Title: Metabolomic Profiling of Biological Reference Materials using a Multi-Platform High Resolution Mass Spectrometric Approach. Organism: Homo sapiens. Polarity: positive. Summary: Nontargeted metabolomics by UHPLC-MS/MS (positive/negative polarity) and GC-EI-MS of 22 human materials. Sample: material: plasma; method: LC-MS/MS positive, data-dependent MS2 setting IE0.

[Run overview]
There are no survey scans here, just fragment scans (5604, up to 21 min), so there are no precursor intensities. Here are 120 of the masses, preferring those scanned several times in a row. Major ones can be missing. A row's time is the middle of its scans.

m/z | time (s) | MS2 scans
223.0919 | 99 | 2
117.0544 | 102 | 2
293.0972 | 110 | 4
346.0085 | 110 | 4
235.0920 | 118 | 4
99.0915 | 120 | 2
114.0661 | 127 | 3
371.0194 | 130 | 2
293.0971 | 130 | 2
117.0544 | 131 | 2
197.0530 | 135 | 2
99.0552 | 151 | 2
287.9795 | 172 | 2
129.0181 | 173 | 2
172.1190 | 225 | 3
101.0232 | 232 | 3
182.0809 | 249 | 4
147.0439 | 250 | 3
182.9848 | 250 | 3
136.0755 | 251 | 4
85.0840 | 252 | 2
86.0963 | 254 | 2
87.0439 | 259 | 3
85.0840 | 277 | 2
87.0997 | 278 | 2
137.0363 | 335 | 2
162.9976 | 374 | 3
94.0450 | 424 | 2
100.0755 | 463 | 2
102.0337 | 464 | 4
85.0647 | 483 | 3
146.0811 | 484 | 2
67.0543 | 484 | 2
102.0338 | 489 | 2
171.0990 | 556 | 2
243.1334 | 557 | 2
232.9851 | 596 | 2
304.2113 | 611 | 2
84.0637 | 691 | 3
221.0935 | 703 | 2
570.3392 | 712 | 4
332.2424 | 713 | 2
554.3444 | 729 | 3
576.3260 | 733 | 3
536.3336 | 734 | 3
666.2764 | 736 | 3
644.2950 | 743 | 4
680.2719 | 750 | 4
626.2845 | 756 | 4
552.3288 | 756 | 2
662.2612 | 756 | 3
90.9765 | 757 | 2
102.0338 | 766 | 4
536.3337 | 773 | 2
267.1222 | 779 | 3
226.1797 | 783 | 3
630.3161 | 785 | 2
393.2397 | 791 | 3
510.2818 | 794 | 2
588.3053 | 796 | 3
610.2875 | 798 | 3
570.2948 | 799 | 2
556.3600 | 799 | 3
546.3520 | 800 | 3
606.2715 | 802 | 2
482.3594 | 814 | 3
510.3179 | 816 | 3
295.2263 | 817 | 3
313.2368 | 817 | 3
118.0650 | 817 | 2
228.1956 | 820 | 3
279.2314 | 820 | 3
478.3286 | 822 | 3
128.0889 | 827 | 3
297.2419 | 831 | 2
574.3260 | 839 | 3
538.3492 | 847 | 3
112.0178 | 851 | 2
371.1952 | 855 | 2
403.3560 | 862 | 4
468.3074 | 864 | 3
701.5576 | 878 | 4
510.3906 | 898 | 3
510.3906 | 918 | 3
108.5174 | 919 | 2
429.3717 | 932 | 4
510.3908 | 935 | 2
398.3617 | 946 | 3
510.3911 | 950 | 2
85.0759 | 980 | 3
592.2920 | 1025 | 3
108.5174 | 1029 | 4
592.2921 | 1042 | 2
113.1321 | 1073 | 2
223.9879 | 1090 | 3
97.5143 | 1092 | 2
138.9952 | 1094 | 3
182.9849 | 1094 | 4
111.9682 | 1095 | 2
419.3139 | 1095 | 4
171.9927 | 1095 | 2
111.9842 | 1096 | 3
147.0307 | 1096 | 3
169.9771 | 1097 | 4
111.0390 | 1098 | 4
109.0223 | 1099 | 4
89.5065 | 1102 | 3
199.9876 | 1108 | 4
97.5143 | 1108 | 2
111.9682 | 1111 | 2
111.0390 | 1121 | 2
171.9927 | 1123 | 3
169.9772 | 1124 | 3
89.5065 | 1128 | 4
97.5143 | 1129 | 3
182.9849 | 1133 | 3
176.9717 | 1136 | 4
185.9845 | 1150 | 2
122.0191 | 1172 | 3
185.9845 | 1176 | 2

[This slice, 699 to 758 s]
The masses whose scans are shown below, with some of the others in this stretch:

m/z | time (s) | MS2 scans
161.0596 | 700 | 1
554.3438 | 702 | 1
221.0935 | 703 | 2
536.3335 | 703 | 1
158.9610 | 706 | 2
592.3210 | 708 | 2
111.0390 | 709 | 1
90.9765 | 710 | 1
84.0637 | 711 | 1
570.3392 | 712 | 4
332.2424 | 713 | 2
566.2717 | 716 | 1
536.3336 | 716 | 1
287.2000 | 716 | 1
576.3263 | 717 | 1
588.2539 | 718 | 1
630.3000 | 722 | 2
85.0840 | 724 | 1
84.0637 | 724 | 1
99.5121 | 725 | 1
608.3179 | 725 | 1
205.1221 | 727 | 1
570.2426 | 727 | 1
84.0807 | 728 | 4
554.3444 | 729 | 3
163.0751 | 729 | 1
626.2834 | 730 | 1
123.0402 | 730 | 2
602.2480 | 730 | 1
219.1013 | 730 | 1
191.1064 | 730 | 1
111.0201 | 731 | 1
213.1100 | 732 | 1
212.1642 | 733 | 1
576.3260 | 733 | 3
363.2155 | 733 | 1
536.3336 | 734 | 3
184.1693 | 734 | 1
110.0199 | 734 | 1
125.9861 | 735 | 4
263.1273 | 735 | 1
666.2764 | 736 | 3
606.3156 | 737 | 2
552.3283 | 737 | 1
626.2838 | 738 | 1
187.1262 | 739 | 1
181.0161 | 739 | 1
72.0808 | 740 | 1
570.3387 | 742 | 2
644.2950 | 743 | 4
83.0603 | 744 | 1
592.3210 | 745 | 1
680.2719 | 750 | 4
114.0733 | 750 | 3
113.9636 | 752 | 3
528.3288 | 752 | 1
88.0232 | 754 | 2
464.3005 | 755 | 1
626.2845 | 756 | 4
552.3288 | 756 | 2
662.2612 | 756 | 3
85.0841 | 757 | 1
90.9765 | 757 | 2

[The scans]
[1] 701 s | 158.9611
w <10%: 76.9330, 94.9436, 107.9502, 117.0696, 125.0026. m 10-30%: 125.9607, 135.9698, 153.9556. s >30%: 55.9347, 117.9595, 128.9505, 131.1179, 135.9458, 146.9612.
Likely inorganic or metal-containing ion. Confidence 0.80.

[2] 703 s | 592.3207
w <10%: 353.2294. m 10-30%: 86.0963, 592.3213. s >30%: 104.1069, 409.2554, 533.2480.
C26H52NNaO10P+; most likely C26H52NO10P as [M+Na]+. No structure assigned. Confidence 0.79. Class: Glycerophospholipids.
Peak assignments:
  86.0963: C5H12N+
  104.1069: C5H14NO+
  409.2554: C21H38NaO6+
  533.2480: C23H43NaO10P+ (C3H9N lost)
  592.3213: C26H52NNaO10P+ (precursor)

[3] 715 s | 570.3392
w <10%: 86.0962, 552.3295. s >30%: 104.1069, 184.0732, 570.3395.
Elutes with scan 2, and the two masses fit one molecule, C26H52NO10P, as [M+Na]+ there and [M+H]+ here. Tentatively the lipid LPC 18:1;O3 (C26H52NO10P, [M+H]+). Confidence 0.95.
Peak assignments:
  86.0962: C5H12N+
  104.1069: C5H14NO+
  184.0732: C5H15NO4P+
  552.3295: C26H51NO9P+ (H2O lost)
  570.3395: C26H53NO10P+ (precursor)

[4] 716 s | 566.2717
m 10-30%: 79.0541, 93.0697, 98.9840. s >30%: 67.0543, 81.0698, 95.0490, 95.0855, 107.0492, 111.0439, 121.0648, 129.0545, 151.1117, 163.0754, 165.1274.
Tentatively 2-(prostaglandin G2)-glycero-3-phosphoethanolamine, CCCCCC(C=CC1C2CC(OO2)C1CC=CCCCC(=O)OC(CO)COP(=O)(O)OCCN)OO or a related isomer (C25H44NO11P, [M+H]+). Confidence 0.50. Class: Fatty Acyls.
Peak assignments:
  67.0543: C5H7+
  79.0541: C6H7+
  81.0698: C6H9+
  93.0697: C7H9+
  95.0490: C6H7O+
  95.0855: C7H11+
  98.9840: H4O4P+
  107.0492: C7H7O+
  111.0439: C6H7O2+
  121.0648: C8H9O+
  129.0545: C6H9O3+
  151.1117: C10H15O+
  163.0754: C10H11O2+
  165.1274: C11H17O+
Possible structures for C25H44NO11P [M+H]+ (probability):
  2-(prostaglandin G2)-glycero-3-phosphoethanolamine, CCCCCC(C=CC1C2CC(OO2)C1CC=CCCCC(=O)OC(CO)COP(=O)(O)OCCN)OO, p=0.40
  CCCCCC(O)C=CC1C2CC(OO2)C1CC1OC1CCCC(=O)OC(CO)COP(=O)(O)OCCN (in silico), p=0.03
  something else, p=0.57

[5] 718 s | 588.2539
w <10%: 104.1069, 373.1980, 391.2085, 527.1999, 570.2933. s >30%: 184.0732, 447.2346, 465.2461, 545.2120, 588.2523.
Elutes with scan 4, and together they fit one molecule, C25H44NO11P, as [M+H]+ there and [M+Na]+ here. That would make the ion C25H44NNaO11P+.
Peak assignments:
  104.1069: C5H14NO+
  447.2346: C23H36NaO7+
  527.1999: C23H37NaO10P+ (C2H7NO lost)
  545.2120: C23H39NaO11P+ (C2H5N lost)
  588.2523: C25H44NNaO11P+ (precursor)

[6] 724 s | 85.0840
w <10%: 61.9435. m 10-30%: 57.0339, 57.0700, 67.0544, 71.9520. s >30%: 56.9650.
Ion formula probably C5H10N+. What was isolated is the M+1 isotope of that ion.

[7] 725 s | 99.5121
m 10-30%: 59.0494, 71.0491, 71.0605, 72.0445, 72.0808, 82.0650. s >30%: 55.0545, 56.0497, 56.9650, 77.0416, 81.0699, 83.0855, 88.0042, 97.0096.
No confident formula. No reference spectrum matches.

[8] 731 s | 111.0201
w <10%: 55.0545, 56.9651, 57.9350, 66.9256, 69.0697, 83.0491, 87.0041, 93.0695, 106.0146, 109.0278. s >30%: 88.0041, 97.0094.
Ion formula probably C4H8KO+. Another ion of the same compound would help confirm this. Some main peaks are unassigned, so the spectrum may be mixed.

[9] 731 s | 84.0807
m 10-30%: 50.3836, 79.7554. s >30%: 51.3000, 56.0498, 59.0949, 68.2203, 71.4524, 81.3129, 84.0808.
The ion is C5H10N+. A better scan would help confirm this.

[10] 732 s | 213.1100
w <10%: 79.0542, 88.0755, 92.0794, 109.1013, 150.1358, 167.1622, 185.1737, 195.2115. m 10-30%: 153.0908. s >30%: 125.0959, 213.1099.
Low-mass fragments fit 125.0959 C8H13O+, 88.0755 C4H10NO+. No confident formula. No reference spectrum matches.

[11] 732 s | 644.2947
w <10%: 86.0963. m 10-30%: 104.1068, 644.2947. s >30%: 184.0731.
Low-mass fragments fit 104.1068 C5H14NO+. Candidate ion formulas, none certain: C32H48NNaO9P+, score 0.40. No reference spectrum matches.

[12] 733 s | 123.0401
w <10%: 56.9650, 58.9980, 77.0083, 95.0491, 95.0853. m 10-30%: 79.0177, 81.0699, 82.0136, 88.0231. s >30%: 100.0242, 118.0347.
Reads as magnesium adduct ion (MgC4H7N2O+). Confidence 0.92.

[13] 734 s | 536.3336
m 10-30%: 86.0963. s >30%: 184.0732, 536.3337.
C26H51NO8P+; most likely C26H50NO8P as [M+H]+. No structure assigned. Confidence 0.88. Class: Glycerophospholipids.
Peak assignments:
  86.0963: C5H12N+
  184.0732: C5H15NO4P+
  536.3337: C26H51NO8P+ (precursor)

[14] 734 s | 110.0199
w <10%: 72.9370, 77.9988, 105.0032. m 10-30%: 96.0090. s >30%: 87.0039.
Likely inorganic or metal-containing ion. Confidence 0.92.

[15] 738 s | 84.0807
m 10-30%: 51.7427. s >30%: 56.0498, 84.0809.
C5H10N+; most likely C5H9N as [M+H]+. No structure assigned. A better scan would help confirm this. Confidence 0.91.
Peak assignments:
  56.0498: C3H6N+ (C2H4 lost)
  84.0809: C5H10N+ (precursor)
Possible structures for C5H9N [M+H]+ (probability):
  Pentanenitrile, CCCCC#N, p=0.29
  2-Methylbutyronitrile, CCC(C)C#N, p=0.05
  1-methyl-1-azaspiro[2.2]pentane, CN1CC12CC2, p=0.03
  something else, p=0.63

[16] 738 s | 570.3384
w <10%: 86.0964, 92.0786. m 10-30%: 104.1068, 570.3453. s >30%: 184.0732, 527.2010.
Tentatively the lipid LPC 18:1;O3 (C26H52NO10P, [M+H]+). A better scan would help confirm this. Confidence 0.87.
Peak assignments:
  86.0964: C5H12N+
  104.1068: C5H14NO+
  184.0732: C5H15NO4P+
  570.3453: C26H53NO10P+ (precursor)

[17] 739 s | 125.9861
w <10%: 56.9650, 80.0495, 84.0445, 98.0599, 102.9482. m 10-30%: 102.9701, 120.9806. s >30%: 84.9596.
Reads as calcium adduct ion (CaC3H4NO2+). Confidence 0.65.

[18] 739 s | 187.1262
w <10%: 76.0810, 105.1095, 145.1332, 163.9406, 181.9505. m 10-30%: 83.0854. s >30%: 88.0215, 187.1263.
Likely 3-cyclohexyl-1,1-dimethylthiourea, CN(C)C(=S)NC1CCCCC1 (C9H18N2S, [M+H]+). Confidence 0.74.
Peak assignments:
  83.0854: C6H11+
  88.0215: C3H6NS+ (C6H13N lost)
  187.1263: C9H19N2S+ (precursor)
Possible structures for C9H18N2S [M+H]+ (probability):
  3-cyclohexyl-1,1-dimethylthiourea, CN(C)C(=S)NC1CCCCC1, p=0.74
  something else, p=0.26

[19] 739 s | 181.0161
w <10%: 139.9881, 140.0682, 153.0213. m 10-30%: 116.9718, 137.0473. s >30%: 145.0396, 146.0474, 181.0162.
Ion formula probably C8H6ClN2O+. Confidence 0.80.
Peak assignments:
  145.0396: C8H5N2O+ (HCl lost)
  146.0474: C8H6N2O+•
  181.0162: C8H6ClN2O+ (precursor)
Possible structures for C8H5ClN2O [M+H]+ (probability):
  8-chloro-8H-1,7-naphthyridin-4-one, O=C1C=CN=C2C1=CC=NC2Cl, p=0.07
  6-chloro-6H-quinazolin-4-one, O=C1N=CN=C2C=CC(Cl)C=C12, p=0.04
  something else, p=0.89

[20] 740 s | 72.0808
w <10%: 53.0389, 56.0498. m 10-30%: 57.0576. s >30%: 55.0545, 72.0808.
The ion is C4H10N+. Confidence 1.00.
Peak assignments:
  55.0545: C4H7+ (NH3 lost)
  56.0498: C3H6N+ (CH4 lost)
  72.0808: C4H10N+ (precursor)

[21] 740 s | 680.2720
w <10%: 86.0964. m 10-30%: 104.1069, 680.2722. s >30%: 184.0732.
Low-mass fragments fit 104.1069 C5H14NO+. Candidate ion formulas, none certain: C27H47NNaO17+, score 0.50. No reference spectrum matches.

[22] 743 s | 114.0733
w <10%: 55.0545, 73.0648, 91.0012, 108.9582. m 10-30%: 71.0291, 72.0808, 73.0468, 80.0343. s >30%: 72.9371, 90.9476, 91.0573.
No confident formula. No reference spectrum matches.

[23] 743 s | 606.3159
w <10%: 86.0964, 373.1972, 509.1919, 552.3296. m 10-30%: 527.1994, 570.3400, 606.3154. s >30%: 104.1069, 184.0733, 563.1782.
Losses from the precursor: HCl to 570.3400. Low-mass fragments fit 104.1069 C5H14NO+, 86.0964 C5H12N+. Possible markers: 104.1069 (choline). No confident formula. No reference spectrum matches.

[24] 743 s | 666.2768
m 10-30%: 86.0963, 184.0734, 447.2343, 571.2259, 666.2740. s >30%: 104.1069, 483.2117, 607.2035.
Losses from the precursor: C3H9N to 607.2035. Low-mass fragments fit 104.1069 C5H14NO+, 86.0963 C5H12N+. Possible markers: 104.1069 (choline). No confident formula. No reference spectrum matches.

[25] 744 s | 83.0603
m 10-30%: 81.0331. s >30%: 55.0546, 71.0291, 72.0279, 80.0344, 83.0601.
Ion formula probably C4H7N2+. A better scan would help confirm this. Some main peaks are unassigned, so the spectrum may be mixed.

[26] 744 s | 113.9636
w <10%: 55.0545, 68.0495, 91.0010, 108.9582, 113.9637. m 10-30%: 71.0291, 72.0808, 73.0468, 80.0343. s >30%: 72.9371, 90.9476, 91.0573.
No confident formula. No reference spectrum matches.

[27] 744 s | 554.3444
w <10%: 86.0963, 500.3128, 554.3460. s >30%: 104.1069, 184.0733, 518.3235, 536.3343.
Tentatively the lipid PC 18:0;O (C26H52NO9P, [M+H]+). Confidence 0.90.
Peak assignments:
  86.0963: C5H12N+
  104.1069: C5H14NO+
  184.0733: C5H15NO4P+
  500.3128: C26H47NO6P+ (3 H2O lost)
  518.3235: C26H49NO7P+ (2 H2O lost)
  536.3343: C26H51NO8P+ (H2O lost)
  554.3460: C26H53NO9P+ (precursor)

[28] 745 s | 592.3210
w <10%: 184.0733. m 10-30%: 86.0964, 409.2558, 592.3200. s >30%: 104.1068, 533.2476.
Appears at about the same time as scan 16, and the two masses fit one molecule, C26H52NO10P, as [M+H]+ there and [M+Na]+ here. Tentatively the lipid LPC 18:1;O3 (C26H52NO10P, [M+Na]+). A better scan would help confirm this. Confidence 0.65.
Peak assignments:
  86.0964: C5H12N+
  104.1068: C5H14NO+
  409.2558: C21H38NaO6+
  533.2476: C23H43NaO10P+ (C3H9N lost)
  592.3200: C26H52NNaO10P+ (precursor)

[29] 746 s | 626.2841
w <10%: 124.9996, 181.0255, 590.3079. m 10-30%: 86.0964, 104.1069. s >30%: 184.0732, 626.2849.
Losses from the precursor: HCl to 590.3079. Low-mass fragments fit 104.1069 C5H14NO+, 86.0964 C5H12N+. Possible markers: 104.1069 (choline). No confident formula. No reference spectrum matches.

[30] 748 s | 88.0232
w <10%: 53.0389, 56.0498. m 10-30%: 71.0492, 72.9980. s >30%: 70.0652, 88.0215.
No confident formula. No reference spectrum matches.

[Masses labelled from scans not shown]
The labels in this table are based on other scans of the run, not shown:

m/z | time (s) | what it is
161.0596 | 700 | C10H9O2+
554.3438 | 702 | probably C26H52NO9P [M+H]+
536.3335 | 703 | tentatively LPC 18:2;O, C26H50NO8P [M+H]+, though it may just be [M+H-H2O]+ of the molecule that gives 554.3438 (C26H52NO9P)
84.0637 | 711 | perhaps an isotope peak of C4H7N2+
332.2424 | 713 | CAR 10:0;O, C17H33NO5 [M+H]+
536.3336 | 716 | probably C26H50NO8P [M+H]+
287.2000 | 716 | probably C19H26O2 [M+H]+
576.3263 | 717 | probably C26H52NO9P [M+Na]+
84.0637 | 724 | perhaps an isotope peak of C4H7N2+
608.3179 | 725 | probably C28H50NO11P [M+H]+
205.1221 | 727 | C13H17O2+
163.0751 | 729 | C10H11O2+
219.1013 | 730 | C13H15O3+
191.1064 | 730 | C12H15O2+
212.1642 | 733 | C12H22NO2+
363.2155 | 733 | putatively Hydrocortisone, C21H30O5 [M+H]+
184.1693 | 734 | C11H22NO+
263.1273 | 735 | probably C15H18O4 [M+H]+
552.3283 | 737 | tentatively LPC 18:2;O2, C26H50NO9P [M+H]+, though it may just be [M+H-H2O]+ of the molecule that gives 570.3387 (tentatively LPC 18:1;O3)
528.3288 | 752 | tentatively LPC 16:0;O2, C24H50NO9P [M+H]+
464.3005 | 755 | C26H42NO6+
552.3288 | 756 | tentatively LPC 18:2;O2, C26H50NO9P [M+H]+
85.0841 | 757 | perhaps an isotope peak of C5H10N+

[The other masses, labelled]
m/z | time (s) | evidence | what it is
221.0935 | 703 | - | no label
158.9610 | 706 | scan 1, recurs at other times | probably an inorganic or metal-containing ion (perhaps background, or a peak's tail)
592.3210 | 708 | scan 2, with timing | probably [M+Na]+ of the molecule that gives 570.3392 (tentatively LPC 18:1;O3)
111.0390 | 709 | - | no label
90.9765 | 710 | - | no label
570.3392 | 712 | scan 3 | tentatively LPC 18:1;O3, C26H52NO10P [M+H]+
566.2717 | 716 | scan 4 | tentatively 2-(prostaglandin G2)-glycero-3-phosphoethanolamine or an isomer, C25H44NO11P [M+H]+
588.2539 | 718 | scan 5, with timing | probably [M+Na]+ of the molecule that gives 566.2717 (C25H44NO11P)
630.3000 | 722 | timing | probably [M+Na]+ of the molecule that gives 608.3179 (C28H50NO11P)
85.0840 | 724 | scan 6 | perhaps an isotope peak of C5H10N+
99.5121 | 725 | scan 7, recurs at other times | no label (perhaps background, or a peak's tail)
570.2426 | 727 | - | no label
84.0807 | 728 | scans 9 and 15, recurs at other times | probably C5H9N [M+H]+ (perhaps background, or a peak's tail)
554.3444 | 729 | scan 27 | tentatively PC 18:0;O, C26H52NO9P [M+H]+
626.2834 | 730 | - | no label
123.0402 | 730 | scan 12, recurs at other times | probably a magnesium adduct ion (perhaps background, or a peak's tail)
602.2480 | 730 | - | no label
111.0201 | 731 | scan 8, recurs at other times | tentatively C4H8KO+ (the spectrum may be mixed) (perhaps background, or a peak's tail)
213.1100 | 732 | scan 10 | no label
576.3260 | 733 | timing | probably [M+Na]+ of the molecule that gives 554.3444 (tentatively PC 18:0;O)
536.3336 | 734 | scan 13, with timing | probably [M+H-H2O]+ of the molecule that gives 554.3444 (tentatively PC 18:0;O)
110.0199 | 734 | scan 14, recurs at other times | probably an inorganic or metal-containing ion (perhaps background, or a peak's tail)
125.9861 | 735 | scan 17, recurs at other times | probably a calcium adduct ion (perhaps background, or a peak's tail)
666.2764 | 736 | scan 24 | no label
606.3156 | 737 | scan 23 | no label
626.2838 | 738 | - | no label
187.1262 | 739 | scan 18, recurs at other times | likely 3-cyclohexyl-1,1-dimethylthiourea, C9H18N2S [M+H]+ (perhaps background, or a peak's tail)
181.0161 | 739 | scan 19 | tentatively C8H6ClN2O+
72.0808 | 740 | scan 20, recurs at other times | C4H10N+ (perhaps background, or a peak's tail)
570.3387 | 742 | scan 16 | tentatively LPC 18:1;O3, C26H52NO10P [M+H]+
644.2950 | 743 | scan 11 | no label
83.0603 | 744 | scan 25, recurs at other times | tentatively C4H7N2+ (the spectrum may be mixed) (perhaps background, or a peak's tail)
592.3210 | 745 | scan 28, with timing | probably [M+Na]+ of the molecule that gives 570.3387 (tentatively LPC 18:1;O3)
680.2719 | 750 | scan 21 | no label
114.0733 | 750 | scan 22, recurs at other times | no label (perhaps background, or a peak's tail)
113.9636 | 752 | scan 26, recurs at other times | no label (perhaps background, or a peak's tail)
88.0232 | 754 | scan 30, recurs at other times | no label (perhaps background, or a peak's tail)
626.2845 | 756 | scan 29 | no label
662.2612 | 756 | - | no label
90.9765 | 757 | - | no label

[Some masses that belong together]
- At 712 s, 2 masses probably come from one molecule, tentatively LPC 18:1;O3 (C26H52NO10P): 570.3392 [M+H]+ and 592.3210 [M+Na]+.
- At 716 s, 2 masses probably come from one molecule, tentatively 2-(prostaglandin G2)-glycero-3-phosphoethanolamine or an isomer (C25H44NO11P): 566.2717 [M+H]+ and 588.2539 [M+Na]+.
- At 725 s, 2 masses probably come from one molecule, C28H50NO11P: 608.3179 [M+H]+ and 630.3000 [M+Na]+.
- At 729 s, 3 masses probably come from one molecule, tentatively PC 18:0;O (C26H52NO9P): 554.3444 [M+H]+, 576.3260 [M+Na]+ and 536.3336 [M+H-H2O]+.
- At 742 s, 2 masses probably come from one molecule, tentatively LPC 18:1;O3 (C26H52NO10P): 570.3387 [M+H]+ and 592.3210 [M+Na]+.